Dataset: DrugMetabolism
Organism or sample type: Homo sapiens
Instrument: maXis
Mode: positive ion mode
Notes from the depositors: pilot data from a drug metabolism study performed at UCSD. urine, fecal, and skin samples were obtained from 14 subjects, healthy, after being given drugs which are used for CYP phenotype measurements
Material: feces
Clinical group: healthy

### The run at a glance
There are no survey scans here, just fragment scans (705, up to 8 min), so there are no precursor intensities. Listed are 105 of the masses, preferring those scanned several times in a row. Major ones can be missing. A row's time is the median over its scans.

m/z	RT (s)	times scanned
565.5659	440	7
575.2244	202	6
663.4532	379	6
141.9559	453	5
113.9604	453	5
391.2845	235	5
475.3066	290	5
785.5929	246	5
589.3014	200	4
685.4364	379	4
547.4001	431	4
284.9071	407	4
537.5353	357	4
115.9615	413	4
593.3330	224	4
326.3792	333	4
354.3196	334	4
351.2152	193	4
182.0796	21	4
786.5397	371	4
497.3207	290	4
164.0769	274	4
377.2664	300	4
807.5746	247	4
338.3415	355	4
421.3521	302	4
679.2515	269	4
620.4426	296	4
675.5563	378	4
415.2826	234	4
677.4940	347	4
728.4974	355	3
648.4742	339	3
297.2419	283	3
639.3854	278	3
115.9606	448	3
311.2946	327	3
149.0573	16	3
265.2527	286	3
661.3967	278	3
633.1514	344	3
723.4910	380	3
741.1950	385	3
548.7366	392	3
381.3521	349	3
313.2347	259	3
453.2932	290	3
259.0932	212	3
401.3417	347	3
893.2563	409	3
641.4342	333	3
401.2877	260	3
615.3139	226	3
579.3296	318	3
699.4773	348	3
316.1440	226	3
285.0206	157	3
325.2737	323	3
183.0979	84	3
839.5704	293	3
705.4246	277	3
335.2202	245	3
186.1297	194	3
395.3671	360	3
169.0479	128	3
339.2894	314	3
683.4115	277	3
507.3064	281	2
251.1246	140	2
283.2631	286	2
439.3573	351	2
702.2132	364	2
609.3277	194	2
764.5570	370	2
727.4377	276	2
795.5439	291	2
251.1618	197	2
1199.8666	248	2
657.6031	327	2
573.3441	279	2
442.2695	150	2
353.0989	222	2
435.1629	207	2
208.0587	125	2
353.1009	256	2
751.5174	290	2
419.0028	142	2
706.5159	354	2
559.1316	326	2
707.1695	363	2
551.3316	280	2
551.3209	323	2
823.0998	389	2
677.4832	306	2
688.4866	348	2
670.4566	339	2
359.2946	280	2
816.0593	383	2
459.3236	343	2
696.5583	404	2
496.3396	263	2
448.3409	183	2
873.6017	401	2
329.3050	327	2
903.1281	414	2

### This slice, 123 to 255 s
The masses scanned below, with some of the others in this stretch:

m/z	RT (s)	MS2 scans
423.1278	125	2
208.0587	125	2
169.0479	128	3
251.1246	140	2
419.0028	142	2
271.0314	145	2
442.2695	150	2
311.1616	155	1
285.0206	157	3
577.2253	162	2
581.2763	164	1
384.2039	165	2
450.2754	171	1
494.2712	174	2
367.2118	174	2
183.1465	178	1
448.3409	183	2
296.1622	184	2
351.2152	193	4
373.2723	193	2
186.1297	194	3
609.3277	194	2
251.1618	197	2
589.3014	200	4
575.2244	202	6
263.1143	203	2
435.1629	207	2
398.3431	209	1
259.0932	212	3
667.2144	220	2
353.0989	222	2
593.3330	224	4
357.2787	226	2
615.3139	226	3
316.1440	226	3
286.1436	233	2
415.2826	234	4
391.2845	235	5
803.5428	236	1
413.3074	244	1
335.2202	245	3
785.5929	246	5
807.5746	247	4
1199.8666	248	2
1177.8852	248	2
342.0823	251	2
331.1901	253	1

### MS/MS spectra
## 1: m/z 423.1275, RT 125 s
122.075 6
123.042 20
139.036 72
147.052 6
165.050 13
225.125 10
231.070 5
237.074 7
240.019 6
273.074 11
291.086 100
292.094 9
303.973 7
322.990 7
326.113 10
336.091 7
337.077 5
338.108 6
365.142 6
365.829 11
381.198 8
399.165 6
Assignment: C20H23O10+; most likely C20H22O10 as [M+H]+. No structure assigned. Likely class: Flavonoids.
Peak formulas, by exact mass: m/z 123.042 C7H7O2+; m/z 225.125 C16H17O+ (loss of C4H6O9); m/z 231.070 C6H15O9+ (loss of C14H8O); m/z 237.074 C12H13O5+ (loss of C8H10O5); m/z 273.074 C15H13O5+ (loss of C5H10O5); m/z 291.086 C15H15O6+ (loss of C5H8O4)
Ranked candidates for C20H22O10 [M+H]+: Oc1ccc(C2Oc3cc(OC4OCC(O)C(O)C4O)cc(O)c3CC2O)cc1O (0.22); OCC1OC(Oc2cc(O)c3c(c2)OC(c2ccc(O)c(O)c2)C(O)C3)C(O)C1O (0.09); OCC1OC(OC2Cc3c(O)cc(O)cc3OC2c2ccc(O)c(O)c2)C(O)C1O (0.04); Oc1cc(OC2OCC(O)C(O)C2O)c2c(c1)OC(c1ccc(O)c(O)c1)C(O)C2 (0.04); something else (0.61)

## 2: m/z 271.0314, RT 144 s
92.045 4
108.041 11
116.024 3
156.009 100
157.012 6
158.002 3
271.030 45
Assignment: [M+H]+ of sulfamethizole (C9H10N4O2S2); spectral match. c1(NS(=O)(=O)c2ccc(N)cc2)nnc(C)s1. Compound class: Benzenoids / Benzene and substituted derivatives.
Peak formulas, by exact mass: m/z 158.002 C4H4N3O2S+ (loss of C5H7NS); m/z 271.030 C9H11N4O2S2+ precursor

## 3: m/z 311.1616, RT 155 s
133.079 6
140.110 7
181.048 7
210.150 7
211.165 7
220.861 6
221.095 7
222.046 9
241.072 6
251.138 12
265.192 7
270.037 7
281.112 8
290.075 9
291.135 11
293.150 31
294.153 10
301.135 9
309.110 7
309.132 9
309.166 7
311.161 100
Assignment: Neutral losses: H2O to 293.150, C2H4O2 to 251.138. Tentative formulas, best first: C15H23N2O5+ 0.35. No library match.

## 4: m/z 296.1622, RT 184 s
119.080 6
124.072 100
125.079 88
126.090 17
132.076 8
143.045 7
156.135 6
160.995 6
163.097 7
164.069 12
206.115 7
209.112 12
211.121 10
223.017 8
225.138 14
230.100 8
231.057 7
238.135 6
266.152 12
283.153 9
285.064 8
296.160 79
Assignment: Neutral losses: CH2O to 266.152. By mass alone: 119.080 C4H11N2O2+. No confident formula. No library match.

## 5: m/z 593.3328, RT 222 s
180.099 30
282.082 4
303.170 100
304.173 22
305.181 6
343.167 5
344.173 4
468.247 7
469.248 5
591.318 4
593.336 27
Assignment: C33H45N4O6+; most likely C33H44N4O6 as [M+H]+. No structure assigned. Likely class: Tetrapyrroles and derivatives.
Peak formulas, by exact mass: m/z 305.181 C12H25N4O5+; m/z 469.248 C30H33N2O3+; m/z 593.336 C33H45N4O6+ precursor
Ranked candidates for C33H44N4O6 [M+H]+: Urobilinogen, CCC1=C(C)C(Cc2[nH]c(Cc3[nH]c(CC4NC(=O)C(C)=C4CC)c(C)c3CCC(=O)O)c(CCC(=O)O)c2C)NC1=O (0.47); CCC1=C(C)C(Cc2[nH]c(Cc3[nH]c(CC4NC(=O)C(CC)=C4C)c(C)c3CCC(=O)O)c(CCC(=O)O)c2C)NC1=O (0.14); something else (0.39)

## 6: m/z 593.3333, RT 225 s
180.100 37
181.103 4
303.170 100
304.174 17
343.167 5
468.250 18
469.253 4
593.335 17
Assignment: C33H45N4O6+; most likely C33H44N4O6 as [M+H]+. No structure assigned. Likely class: Tetrapyrroles and derivatives.
Peak formulas, by exact mass: m/z 180.100 C10H14NO2+; m/z 593.335 C33H45N4O6+ precursor
Ranked candidates for C33H44N4O6 [M+H]+: Urobilinogen, CCC1=C(C)C(Cc2[nH]c(Cc3[nH]c(CC4NC(=O)C(C)=C4CC)c(C)c3CCC(=O)O)c(CCC(=O)O)c2C)NC1=O (0.47); CCC1=C(C)C(Cc2[nH]c(Cc3[nH]c(CC4NC(=O)C(CC)=C4C)c(C)c3CCC(=O)O)c(CCC(=O)O)c2C)NC1=O (0.14); something else (0.39)

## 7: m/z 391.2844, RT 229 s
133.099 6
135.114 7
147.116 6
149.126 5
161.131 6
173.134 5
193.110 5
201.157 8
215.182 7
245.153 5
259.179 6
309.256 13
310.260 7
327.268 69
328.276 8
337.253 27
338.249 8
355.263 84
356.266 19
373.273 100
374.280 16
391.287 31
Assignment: Level 3: C24H38O4 | [M+H]+ | 12-Ketolithocholic acid or isomer | C1C(=O)C2(C)C(C(C)CCC(=O)O)CCC2C2CCC3CC(O)CCC3(C)C12 The spectrum does not separate it from 3a,7k-chenodeoxy-cholic-acid (CC(CCC(=O)O)C1CCC2C3C(=O)CC4CC(O)CCC4(C)C3CCC12C). Class: Steroids and steroid derivatives.
Peak formulas, by exact mass: m/z 161.131 C12H17+; m/z 245.153 C16H21O2+ (loss of C8H18O2); m/z 309.256 C23H33+; m/z 327.268 C23H35O+ (loss of CH2O2 + H2O); m/z 337.253 C24H33O+ (loss of 3 H2O); m/z 355.263 C24H35O2+ (loss of 2 H2O); m/z 373.273 C24H37O3+ (loss of H2O); m/z 391.287 C24H39O4+ precursor

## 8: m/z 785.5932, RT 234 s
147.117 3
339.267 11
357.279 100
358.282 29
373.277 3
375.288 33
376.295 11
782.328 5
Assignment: Ion formula C48H81O8+; adduct and structure open. Likely class: Steroids and steroid derivatives.
Peak formulas, by exact mass: m/z 339.267 C24H35O+; m/z 357.279 C24H37O2+; m/z 375.288 C24H39O3+

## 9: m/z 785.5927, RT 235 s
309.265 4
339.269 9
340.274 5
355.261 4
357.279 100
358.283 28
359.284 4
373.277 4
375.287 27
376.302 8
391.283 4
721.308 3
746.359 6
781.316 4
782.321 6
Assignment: Ion formula C48H81O8+; adduct and structure open. Likely class: Steroids and steroid derivatives.
Peak formulas, by exact mass: m/z 339.269 C24H35O+; m/z 355.261 C24H35O2+; m/z 357.279 C24H37O2+; m/z 375.287 C24H39O3+; m/z 391.283 C24H39O4+

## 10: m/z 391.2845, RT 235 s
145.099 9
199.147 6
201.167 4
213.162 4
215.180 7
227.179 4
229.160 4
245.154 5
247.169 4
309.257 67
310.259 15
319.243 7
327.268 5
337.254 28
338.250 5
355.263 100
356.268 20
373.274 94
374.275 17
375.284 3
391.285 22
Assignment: 12-Ketolithocholic acid, C24H38O4, [M+H]+, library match (level 2). SMILES CC(CCC(=O)O)C1CCC2C3CCC4CC(O)CCC4(C)C3CC(=O)C12C. (Lipids and lipid-like molecules > Steroids and steroid derivatives).
Peak formulas, by exact mass: m/z 145.099 C11H13+; m/z 199.147 C15H19+ (loss of C9H20O4); m/z 213.162 C16H21+ (loss of C8H18O4); m/z 215.180 C16H23+ (loss of C8H16O4); m/z 227.179 C17H23+ (loss of C7H16O4); m/z 229.160 C16H21O+ (loss of C8H18O3); m/z 245.154 C16H21O2+ (loss of C8H18O2); m/z 247.169 C16H23O2+ (loss of C8H16O2); m/z 309.257 C23H33+; m/z 319.243 C24H31+; m/z 327.268 C23H35O+ (loss of CH2O2 + H2O); m/z 337.254 C24H33O+ (loss of 3 H2O); m/z 355.263 C24H35O2+ (loss of 2 H2O); m/z 373.274 C24H37O3+ (loss of H2O); m/z 391.285 C24H39O4+ precursor

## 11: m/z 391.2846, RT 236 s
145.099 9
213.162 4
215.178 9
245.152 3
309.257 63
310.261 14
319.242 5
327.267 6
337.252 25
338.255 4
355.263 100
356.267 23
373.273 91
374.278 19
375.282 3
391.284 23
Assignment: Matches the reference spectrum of 12-Ketolithocholic acid. Formula C24H38O4, ion [M+H]+, structure OC1CCC2(C)C(CCC3C2CC(=O)C2(C)C(C(C)CCC(=O)O)CCC32)C1. Compound class: Lipids and lipid-like molecules > Steroids and steroid derivatives.
Peak formulas, by exact mass: m/z 145.099 C11H13+; m/z 213.162 C16H21+ (loss of C8H18O4); m/z 215.178 C16H23+ (loss of C8H16O4); m/z 245.152 C16H21O2+ (loss of C8H18O2); m/z 309.257 C23H33+; m/z 319.242 C24H31+; m/z 327.267 C23H35O+ (loss of CH2O2 + H2O); m/z 337.252 C24H33O+ (loss of 3 H2O); m/z 355.263 C24H35O2+ (loss of 2 H2O); m/z 373.273 C24H37O3+ (loss of H2O); m/z 391.284 C24H39O4+ precursor

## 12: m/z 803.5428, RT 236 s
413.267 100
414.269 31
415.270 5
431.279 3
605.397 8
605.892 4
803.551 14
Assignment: Elutes with scan 10, and the two masses fit one molecule, C24H38O4, as [M+H]+ there and [2M+Na]+ here. That would make the ion C48H76NaO8+.

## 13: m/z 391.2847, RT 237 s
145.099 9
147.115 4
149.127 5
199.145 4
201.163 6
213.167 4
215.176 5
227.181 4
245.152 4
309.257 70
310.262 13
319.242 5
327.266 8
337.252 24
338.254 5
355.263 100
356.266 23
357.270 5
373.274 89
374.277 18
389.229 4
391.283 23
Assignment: [M+H]+, C24H38O4, CC(CCC(=O)O)C1CCC2C3CCC4CC(O)CCC4(C)C3CC(=O)C12C, 12-Ketolithocholic acid [level 2] Stereochemistry is not determined. Belongs to Steroids and steroid derivatives.
Peak formulas, by exact mass: m/z 201.163 C15H21+ (loss of C9H18O4); m/z 215.176 C16H23+ (loss of C8H16O4); m/z 227.181 C17H23+ (loss of C7H16O4); m/z 245.152 C16H21O2+ (loss of C8H18O2); m/z 309.257 C23H33+; m/z 319.242 C24H31+; m/z 327.266 C23H35O+ (loss of CH2O2 + H2O); m/z 337.252 C24H33O+ (loss of 3 H2O); m/z 355.263 C24H35O2+ (loss of 2 H2O); m/z 373.274 C24H37O3+ (loss of H2O); m/z 391.283 C24H39O4+ precursor

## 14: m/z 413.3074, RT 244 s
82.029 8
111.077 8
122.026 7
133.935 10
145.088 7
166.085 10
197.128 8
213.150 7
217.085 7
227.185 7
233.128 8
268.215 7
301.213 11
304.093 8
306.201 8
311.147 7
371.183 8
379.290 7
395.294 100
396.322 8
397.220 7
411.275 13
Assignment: Neutral losses: H2O to 395.294. By mass alone: 82.029 C4H4NO+. No confident formula. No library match.

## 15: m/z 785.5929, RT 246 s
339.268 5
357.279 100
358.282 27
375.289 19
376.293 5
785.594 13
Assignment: Ion formula C48H81O8+; adduct and structure open. Likely class: Steroids and steroid derivatives.
Peak formulas, by exact mass: m/z 339.268 C24H35O+; m/z 357.279 C24H37O2+; m/z 375.289 C24H39O3+; m/z 785.594 C48H81O8+ precursor

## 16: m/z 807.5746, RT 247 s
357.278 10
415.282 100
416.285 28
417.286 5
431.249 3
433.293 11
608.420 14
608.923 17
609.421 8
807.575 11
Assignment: Ion formula C48H80NaO8+; adduct and structure open. Likely class: Steroids and steroid derivatives.

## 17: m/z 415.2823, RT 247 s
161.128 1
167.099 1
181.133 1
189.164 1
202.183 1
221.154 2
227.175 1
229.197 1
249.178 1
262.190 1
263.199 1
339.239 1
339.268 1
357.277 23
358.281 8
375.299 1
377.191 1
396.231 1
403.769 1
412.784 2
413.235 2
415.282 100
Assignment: C24H40NaO4+; most likely C24H40O4 as [M+Na]+. No structure assigned. Likely class: Steroids and steroid derivatives.
Peak formulas, by exact mass: m/z 221.154 C14H21O2+ (loss of C10H19NaO2); m/z 415.282 C24H40NaO4+ precursor
Ranked candidates for C24H40O4 [M+Na]+: Deoxycholic acid, CC(CCC(=O)O)C1CCC2C3CCC4CC(O)CCC4(C)C3CC(O)C12C (0.07); 2beta,3alpha-Dihydroxy-5beta-cholan-24-oic Acid, CC(CCC(=O)O)C1CCC2C3CCC4CC(O)C(O)CC4(C)C3CCC12C (0.04); CC(CCC(=O)O)C1CCC2C3CCC4CC(O)CCC4(C)C3C(O)CC12C (0.03); something else (0.86)

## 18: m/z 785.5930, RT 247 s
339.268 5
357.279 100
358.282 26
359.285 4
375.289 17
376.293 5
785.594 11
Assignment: Ion formula C48H81O8+; adduct and structure open. Likely class: Steroids and steroid derivatives.
Peak formulas, by exact mass: m/z 339.268 C24H35O+; m/z 357.279 C24H37O2+; m/z 375.289 C24H39O3+; m/z 785.594 C48H81O8+ precursor

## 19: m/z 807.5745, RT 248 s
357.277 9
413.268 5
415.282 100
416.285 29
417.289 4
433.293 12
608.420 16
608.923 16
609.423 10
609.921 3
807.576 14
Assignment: Ion formula C48H80NaO8+; adduct and structure open. Likely class: Steroids and steroid derivatives.

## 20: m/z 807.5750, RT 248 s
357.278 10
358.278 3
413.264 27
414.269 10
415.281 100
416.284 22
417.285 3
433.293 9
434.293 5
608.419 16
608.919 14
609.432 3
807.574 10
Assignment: Ion formula C48H80NaO8+; adduct and structure open. Likely class: Steroids and steroid derivatives.

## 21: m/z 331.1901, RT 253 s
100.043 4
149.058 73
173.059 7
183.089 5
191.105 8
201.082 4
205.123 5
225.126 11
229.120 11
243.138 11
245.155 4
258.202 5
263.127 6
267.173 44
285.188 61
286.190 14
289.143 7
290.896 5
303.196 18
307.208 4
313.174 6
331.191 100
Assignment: C20H27O4+; most likely C20H26O4 as [M+H]+. No structure assigned. Likely class: Prenol lipids.
Peak formulas, by exact mass: m/z 149.058 C9H9O2+ (loss of C11H18O2); m/z 173.059 C11H9O2+ (loss of C9H18O2); m/z 191.105 C12H15O2+ (loss of C8H12O2); m/z 205.123 C13H17O2+ (loss of C7H10O2); m/z 225.126 C16H17O+ (loss of C4H10O3); m/z 229.120 C15H17O2+ (loss of C5H10O2); m/z 243.138 C16H19O2+ (loss of C4H8O2); m/z 245.155 C16H21O2+ (loss of C4H6O2); m/z 263.127 C15H19O4+ (loss of C5H8); m/z 267.173 C19H23O+ (loss of CH2O2 + H2O); m/z 289.143 C17H21O4+ (loss of C3H6); m/z 303.196 C19H27O3+ (loss of CO); m/z 331.191 C20H27O4+ precursor
Ranked candidates for C20H26O4 [M+H]+: Carnosol, CC(C)c1cc2c(c(O)c1O)C13CCCC(C)(C)C1CC2OC3=O (0.38); something else (0.62)

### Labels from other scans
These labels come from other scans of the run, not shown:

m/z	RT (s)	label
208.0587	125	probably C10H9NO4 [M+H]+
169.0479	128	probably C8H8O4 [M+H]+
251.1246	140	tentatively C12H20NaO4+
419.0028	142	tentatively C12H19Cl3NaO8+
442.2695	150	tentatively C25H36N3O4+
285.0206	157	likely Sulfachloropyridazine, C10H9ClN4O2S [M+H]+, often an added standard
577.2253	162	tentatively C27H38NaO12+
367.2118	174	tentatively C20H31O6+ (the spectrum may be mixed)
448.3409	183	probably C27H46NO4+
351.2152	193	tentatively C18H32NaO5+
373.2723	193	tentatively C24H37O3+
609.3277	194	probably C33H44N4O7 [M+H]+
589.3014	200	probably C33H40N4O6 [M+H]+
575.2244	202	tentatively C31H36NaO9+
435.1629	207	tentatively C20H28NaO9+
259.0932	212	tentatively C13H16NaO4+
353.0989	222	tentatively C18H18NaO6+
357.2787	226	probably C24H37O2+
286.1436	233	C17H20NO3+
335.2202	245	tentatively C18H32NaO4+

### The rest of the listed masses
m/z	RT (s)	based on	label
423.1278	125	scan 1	probably C20H22O10 [M+H]+
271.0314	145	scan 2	putatively sulfamethizole, C9H10N4O2S2 [M+H]+, often an added standard
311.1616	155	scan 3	unknown
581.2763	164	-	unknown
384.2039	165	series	likely an ethoxylated polymer, one of a series 44.026 Da apart in neutral mass
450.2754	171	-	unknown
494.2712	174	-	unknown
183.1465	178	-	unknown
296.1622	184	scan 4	unknown
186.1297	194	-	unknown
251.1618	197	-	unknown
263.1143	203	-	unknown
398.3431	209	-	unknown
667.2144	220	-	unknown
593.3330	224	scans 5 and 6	probably C33H44N4O6 [M+H]+
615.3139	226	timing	probably [M+Na]+ of the molecule that gives 593.3330 (C33H44N4O6)
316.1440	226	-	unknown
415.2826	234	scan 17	probably C24H40O4 [M+Na]+
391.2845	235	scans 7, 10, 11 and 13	putatively 12-Ketolithocholic acid, C24H38O4 [M+H]+
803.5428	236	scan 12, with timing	probably [2M+Na]+ of the molecule that gives 391.2845 (putatively 12-Ketolithocholic acid)
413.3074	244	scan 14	unknown
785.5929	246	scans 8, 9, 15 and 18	C48H81O8+
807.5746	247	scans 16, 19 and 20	C48H80NaO8+
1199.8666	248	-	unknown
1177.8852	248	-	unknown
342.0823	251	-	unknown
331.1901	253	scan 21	probably C20H26O4 [M+H]+

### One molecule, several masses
- At 224 s, 2 masses probably come from one molecule, C33H44N4O6: 593.3330 [M+H]+ and 615.3139 [M+Na]+.
- At 235 s, 2 masses probably come from one molecule, putatively 12-Ketolithocholic acid (C24H38O4): 391.2845 [M+H]+ and 803.5428 [2M+Na]+.